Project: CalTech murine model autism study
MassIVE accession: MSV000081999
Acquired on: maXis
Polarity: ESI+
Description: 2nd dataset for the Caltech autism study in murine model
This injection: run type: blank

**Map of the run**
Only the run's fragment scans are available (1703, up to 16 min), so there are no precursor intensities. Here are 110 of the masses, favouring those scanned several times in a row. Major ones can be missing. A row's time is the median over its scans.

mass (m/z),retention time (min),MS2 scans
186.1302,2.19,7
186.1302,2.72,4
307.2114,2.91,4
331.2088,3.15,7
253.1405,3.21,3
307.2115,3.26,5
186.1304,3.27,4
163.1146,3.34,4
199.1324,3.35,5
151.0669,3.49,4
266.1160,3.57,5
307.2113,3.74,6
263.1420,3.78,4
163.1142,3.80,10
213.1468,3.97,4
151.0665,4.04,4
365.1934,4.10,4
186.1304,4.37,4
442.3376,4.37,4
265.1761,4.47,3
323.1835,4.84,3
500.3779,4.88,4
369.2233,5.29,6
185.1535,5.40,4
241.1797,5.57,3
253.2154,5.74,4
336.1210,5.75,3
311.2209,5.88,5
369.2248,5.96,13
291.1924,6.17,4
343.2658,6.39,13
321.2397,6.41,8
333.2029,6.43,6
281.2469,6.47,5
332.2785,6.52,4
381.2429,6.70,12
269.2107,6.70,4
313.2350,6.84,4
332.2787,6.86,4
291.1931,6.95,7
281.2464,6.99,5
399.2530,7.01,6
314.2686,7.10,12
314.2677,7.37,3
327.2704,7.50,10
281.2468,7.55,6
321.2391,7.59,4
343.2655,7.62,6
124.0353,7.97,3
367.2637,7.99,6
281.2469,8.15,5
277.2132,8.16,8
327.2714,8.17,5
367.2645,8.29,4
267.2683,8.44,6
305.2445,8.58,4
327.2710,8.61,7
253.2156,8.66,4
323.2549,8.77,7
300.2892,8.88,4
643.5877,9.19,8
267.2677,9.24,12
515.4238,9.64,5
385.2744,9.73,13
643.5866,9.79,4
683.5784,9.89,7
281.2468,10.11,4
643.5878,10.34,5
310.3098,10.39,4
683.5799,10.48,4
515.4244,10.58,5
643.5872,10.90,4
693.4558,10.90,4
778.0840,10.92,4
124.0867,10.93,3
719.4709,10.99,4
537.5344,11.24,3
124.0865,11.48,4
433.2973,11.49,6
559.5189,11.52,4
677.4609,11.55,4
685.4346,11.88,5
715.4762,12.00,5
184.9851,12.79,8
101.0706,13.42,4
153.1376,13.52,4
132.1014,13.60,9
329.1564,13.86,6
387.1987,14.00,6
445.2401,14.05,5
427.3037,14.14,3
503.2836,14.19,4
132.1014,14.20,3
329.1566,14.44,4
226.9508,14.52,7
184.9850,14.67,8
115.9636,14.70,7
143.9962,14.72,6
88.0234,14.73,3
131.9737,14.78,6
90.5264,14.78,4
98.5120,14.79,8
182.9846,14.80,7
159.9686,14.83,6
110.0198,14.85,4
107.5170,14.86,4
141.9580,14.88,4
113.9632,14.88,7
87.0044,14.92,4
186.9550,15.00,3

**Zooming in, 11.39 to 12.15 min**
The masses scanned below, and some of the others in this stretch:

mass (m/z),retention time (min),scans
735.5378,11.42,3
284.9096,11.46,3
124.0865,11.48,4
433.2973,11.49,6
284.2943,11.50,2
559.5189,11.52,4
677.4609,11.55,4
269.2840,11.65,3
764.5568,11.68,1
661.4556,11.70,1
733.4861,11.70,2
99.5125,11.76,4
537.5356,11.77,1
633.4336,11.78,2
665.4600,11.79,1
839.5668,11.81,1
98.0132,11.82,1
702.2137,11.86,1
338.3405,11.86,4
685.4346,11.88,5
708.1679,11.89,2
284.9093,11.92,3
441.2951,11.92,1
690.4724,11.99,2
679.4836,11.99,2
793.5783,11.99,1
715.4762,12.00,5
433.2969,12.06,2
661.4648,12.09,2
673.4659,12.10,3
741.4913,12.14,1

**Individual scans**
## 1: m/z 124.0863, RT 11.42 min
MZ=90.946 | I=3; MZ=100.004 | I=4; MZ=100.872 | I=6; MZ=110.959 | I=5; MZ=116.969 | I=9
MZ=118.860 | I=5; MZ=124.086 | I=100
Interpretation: Ion formula C6H10N3+; adduct and structure open. This scan alone may not settle the call.

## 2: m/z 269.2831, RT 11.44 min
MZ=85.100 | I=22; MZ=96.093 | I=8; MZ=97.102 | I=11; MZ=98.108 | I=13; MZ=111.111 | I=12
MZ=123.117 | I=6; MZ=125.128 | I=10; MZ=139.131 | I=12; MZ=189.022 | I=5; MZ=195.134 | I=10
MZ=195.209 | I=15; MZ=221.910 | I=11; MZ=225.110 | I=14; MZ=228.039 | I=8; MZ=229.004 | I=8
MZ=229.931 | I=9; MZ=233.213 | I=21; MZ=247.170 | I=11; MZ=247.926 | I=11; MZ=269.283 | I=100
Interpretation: A weak lead: FOH 18:1, C18H36O, [M+H]+.

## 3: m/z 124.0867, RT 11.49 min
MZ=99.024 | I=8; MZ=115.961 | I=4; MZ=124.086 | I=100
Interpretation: Best ion formula, uncertain: C6H10N3+. This scan alone may not settle the call.

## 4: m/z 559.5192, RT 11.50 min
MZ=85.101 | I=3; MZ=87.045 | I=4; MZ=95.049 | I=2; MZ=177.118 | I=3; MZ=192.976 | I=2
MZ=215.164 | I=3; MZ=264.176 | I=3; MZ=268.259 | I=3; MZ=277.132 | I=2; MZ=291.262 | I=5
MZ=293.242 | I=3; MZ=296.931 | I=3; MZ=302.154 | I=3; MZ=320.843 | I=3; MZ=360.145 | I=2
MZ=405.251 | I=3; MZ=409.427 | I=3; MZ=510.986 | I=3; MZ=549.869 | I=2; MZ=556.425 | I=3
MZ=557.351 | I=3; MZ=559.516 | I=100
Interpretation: Ion formula C34H68N2NaO2+; adduct and structure open. This ion alone may not settle the call.

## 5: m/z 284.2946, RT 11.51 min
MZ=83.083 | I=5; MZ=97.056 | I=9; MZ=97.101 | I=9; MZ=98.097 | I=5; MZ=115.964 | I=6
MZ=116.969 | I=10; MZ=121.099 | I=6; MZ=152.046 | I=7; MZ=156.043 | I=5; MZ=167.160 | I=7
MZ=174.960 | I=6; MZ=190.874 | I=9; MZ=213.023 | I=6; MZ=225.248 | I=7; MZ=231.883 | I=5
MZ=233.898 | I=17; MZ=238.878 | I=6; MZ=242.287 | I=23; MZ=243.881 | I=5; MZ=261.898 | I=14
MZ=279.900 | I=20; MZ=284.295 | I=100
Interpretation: Best ion formula, uncertain: C18H38NO+.

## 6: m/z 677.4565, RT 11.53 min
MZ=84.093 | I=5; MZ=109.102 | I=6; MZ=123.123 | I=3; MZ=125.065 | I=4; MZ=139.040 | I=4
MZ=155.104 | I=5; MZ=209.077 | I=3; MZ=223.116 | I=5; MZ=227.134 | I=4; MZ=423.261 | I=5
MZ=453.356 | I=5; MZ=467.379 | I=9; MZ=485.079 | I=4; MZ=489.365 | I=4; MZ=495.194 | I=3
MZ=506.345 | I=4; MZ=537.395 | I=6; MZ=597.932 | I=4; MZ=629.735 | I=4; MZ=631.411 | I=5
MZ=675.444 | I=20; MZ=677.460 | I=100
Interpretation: Precursor loses C2H6O to 631.411. Low-mass fragments fit 109.102 C8H13+.

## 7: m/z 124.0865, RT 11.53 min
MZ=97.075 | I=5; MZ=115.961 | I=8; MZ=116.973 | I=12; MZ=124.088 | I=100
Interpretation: Ion formula C6H10N3+; adduct and structure open. This scan alone may not settle the call.

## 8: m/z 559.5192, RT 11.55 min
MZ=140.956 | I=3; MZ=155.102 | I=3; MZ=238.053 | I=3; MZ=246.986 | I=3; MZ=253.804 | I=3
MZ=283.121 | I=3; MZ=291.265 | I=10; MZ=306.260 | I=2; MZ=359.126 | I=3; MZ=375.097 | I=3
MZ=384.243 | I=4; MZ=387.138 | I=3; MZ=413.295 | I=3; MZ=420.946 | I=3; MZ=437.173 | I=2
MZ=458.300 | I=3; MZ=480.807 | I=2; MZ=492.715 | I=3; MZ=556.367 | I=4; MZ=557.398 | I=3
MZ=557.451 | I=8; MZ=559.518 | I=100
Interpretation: Ion formula C34H68N2NaO2+; adduct and structure open. This ion alone may not settle the call.

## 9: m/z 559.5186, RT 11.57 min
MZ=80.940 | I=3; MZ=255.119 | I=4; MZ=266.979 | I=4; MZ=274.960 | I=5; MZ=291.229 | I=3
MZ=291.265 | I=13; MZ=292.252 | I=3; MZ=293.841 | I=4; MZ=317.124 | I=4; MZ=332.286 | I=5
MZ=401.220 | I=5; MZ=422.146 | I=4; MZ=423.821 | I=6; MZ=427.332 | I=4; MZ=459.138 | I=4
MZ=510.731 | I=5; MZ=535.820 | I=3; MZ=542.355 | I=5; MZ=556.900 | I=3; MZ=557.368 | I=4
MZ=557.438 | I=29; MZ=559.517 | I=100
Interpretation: Ion formula C34H68N2NaO2+; adduct and structure open. This ion alone may not settle the call.

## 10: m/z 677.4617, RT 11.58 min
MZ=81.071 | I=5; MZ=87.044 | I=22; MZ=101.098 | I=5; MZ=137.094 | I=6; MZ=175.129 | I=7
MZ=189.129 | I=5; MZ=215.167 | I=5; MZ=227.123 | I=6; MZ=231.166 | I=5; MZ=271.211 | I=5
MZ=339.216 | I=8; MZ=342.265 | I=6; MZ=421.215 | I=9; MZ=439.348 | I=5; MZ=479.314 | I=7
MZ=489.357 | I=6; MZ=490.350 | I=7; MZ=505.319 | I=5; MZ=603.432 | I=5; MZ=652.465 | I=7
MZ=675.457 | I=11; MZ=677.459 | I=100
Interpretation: Low-mass fragments fit 87.044 C4H7O2+, 81.071 C6H9+.

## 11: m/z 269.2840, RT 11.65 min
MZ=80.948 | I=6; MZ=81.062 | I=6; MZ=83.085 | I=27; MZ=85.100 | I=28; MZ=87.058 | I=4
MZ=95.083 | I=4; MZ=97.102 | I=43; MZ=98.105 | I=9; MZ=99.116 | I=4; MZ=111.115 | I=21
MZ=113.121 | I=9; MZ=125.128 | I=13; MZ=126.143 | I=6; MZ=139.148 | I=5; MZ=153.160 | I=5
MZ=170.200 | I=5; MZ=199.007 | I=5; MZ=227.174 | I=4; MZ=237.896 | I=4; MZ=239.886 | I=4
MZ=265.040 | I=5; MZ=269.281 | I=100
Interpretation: C18H37O+; most likely C18H36O as [M+H]+. No structure assigned. This scan alone may not settle the call. Estimated probability 0.83.
Fragment ions: 83.085 = C6H11+; 85.100 = C6H13+; 97.102 = C7H13+; 99.116 = C7H15+; 111.115 = C8H15+; 139.148 = C10H19+; 269.281 = precursor

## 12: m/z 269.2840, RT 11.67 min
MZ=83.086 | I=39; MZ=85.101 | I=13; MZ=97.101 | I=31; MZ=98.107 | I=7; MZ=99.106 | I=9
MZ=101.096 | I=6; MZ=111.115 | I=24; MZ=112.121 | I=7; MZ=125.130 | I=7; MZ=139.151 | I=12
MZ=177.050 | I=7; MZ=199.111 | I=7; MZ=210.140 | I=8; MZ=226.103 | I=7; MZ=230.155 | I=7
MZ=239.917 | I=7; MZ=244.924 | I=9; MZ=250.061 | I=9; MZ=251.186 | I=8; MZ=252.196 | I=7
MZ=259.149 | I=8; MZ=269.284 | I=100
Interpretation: C18H37O+; most likely C18H36O as [M+H]+. No structure assigned.

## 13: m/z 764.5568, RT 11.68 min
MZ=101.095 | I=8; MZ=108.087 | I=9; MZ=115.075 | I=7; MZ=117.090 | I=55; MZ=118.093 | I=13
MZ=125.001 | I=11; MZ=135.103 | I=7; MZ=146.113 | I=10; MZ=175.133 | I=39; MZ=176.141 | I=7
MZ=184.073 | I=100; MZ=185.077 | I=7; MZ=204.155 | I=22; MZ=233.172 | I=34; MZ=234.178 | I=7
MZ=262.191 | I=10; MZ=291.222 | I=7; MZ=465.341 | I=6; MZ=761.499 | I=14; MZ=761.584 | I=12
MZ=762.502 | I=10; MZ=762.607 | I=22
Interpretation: [M+H]+ of PC O-36:6, C44H78NO7P (rule-based lipid annotation). Only the total of carbons and double bonds is known.
Fragment ions: 101.095 = C6H13O+; 115.075 = C6H11O2+; 117.090 = C6H13O2+; 125.001 = C2H6O4P+; 175.133 = C9H19O3+; 184.073 = C5H15NO4P+

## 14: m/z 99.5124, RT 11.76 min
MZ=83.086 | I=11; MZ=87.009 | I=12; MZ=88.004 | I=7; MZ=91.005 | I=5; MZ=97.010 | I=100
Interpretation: No confident match or formula.

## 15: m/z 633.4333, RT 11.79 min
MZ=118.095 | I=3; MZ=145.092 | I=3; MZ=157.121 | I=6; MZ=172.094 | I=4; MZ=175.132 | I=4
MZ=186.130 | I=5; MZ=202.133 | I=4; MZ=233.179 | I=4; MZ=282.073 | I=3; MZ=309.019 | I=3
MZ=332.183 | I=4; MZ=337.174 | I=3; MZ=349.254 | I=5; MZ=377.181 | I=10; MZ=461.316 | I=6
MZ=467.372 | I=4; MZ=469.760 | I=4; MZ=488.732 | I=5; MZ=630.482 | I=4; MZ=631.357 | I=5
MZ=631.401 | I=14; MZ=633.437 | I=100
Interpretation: Not annotated.

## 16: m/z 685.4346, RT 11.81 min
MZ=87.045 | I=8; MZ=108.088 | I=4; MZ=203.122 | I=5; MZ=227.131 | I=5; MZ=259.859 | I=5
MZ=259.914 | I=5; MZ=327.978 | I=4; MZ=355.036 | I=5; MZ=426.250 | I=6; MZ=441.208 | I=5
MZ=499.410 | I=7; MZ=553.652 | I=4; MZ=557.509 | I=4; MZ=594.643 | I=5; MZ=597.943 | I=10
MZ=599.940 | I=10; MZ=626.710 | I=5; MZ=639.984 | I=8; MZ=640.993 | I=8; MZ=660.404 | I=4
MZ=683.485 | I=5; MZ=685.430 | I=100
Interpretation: Best ion formula, uncertain: C42H63NaO4P+. This ion alone may not settle the call.

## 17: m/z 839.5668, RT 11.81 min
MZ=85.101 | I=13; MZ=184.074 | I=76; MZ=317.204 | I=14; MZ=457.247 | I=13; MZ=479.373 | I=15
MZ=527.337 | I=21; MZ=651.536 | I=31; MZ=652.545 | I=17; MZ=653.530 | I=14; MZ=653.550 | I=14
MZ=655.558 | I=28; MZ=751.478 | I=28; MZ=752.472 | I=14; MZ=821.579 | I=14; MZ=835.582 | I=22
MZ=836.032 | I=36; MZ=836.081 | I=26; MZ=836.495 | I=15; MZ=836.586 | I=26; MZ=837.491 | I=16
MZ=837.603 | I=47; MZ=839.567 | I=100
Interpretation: Low-mass fragments fit 85.101 C6H13+.

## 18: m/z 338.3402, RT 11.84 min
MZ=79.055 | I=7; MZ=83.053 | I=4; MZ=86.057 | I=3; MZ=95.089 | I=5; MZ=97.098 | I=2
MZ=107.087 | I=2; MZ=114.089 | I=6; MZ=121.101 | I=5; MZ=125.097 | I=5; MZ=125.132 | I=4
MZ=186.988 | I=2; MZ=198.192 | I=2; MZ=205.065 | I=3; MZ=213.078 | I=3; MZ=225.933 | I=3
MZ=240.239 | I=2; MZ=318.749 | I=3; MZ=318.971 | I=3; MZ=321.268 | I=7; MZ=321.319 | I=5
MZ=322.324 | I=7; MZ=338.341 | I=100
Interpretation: Ion formula C22H44NO+; adduct and structure open. This scan alone may not settle the call.

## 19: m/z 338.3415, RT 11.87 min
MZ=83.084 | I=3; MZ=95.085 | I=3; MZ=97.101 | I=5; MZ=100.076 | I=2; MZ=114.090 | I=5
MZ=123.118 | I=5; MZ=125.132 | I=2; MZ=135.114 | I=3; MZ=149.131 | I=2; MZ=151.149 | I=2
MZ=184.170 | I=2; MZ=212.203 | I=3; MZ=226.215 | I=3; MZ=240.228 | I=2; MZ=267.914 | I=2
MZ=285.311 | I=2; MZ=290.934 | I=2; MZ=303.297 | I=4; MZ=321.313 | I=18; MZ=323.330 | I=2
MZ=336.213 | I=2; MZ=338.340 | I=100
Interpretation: Likely the lipid FA 22:1 amide (C22H43NO, [M+H]+). Estimated probability 0.82.
Fragment ions: 95.085 = C7H11+; 97.101 = C7H13+; 100.076 = C5H10NO+; 125.132 = C9H17+; 149.131 = C11H17+; 151.149 = C11H19+; 184.170 = C11H22NO+; 226.215 = C14H28NO+; 321.313 = C22H41O+ loss of NH3; 338.340 = precursor

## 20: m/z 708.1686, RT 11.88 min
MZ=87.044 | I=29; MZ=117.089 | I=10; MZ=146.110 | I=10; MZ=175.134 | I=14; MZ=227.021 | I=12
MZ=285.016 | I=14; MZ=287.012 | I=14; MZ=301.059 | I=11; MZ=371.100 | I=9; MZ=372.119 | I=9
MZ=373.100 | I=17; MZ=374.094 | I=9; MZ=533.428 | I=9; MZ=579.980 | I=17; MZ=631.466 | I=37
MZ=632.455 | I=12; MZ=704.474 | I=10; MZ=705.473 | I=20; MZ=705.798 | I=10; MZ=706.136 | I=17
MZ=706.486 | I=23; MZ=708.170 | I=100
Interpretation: Low-mass fragments fit 87.044 C4H7O2+.

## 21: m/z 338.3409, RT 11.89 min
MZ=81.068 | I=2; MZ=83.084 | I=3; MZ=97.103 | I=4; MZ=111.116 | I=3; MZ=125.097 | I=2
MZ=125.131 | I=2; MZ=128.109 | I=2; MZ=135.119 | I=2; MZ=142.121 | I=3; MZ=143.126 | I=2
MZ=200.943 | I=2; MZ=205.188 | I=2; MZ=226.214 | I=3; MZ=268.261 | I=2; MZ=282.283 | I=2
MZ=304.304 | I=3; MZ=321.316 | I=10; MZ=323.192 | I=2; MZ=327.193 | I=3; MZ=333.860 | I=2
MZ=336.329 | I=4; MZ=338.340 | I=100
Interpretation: A weak lead: FA 22:1 amide, C22H43NO, [M+H]+.

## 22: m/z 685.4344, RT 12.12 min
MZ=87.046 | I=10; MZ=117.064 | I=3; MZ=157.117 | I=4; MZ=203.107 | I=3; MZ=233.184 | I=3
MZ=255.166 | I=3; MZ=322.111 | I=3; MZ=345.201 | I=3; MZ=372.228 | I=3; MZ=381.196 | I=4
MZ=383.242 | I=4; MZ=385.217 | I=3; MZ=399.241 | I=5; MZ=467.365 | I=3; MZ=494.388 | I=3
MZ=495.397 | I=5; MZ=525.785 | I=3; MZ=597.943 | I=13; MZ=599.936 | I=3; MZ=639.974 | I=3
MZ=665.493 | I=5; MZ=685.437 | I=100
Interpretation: Best ion formula, uncertain: C42H63NaO4P+. This ion alone may not settle the call.

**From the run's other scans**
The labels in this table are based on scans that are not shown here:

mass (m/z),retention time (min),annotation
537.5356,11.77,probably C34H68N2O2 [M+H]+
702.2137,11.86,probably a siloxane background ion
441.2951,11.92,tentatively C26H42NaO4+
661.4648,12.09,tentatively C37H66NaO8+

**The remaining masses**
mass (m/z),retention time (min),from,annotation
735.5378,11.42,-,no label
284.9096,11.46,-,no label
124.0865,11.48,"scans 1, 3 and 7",probably C6H10N3+
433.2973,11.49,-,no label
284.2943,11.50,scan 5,tentatively C18H38NO+
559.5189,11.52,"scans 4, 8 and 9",probably C34H68N2NaO2+
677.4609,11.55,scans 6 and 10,no label
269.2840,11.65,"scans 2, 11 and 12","tentatively FOH 18:1, C18H36O [M+H]+"
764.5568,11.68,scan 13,"PC O-36:6, C44H78NO7P [M+H]+"
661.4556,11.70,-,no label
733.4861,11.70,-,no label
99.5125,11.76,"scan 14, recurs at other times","no label (perhaps background, or a peak's tail)"
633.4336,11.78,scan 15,no label
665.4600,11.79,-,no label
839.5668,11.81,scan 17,no label
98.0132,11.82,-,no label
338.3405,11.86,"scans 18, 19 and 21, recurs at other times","likely FA 22:1 amide, C22H43NO [M+H]+, usually a lab contaminant (perhaps background, or a peak's tail)"
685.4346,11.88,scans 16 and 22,tentatively C42H63NaO4P+
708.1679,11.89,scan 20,no label
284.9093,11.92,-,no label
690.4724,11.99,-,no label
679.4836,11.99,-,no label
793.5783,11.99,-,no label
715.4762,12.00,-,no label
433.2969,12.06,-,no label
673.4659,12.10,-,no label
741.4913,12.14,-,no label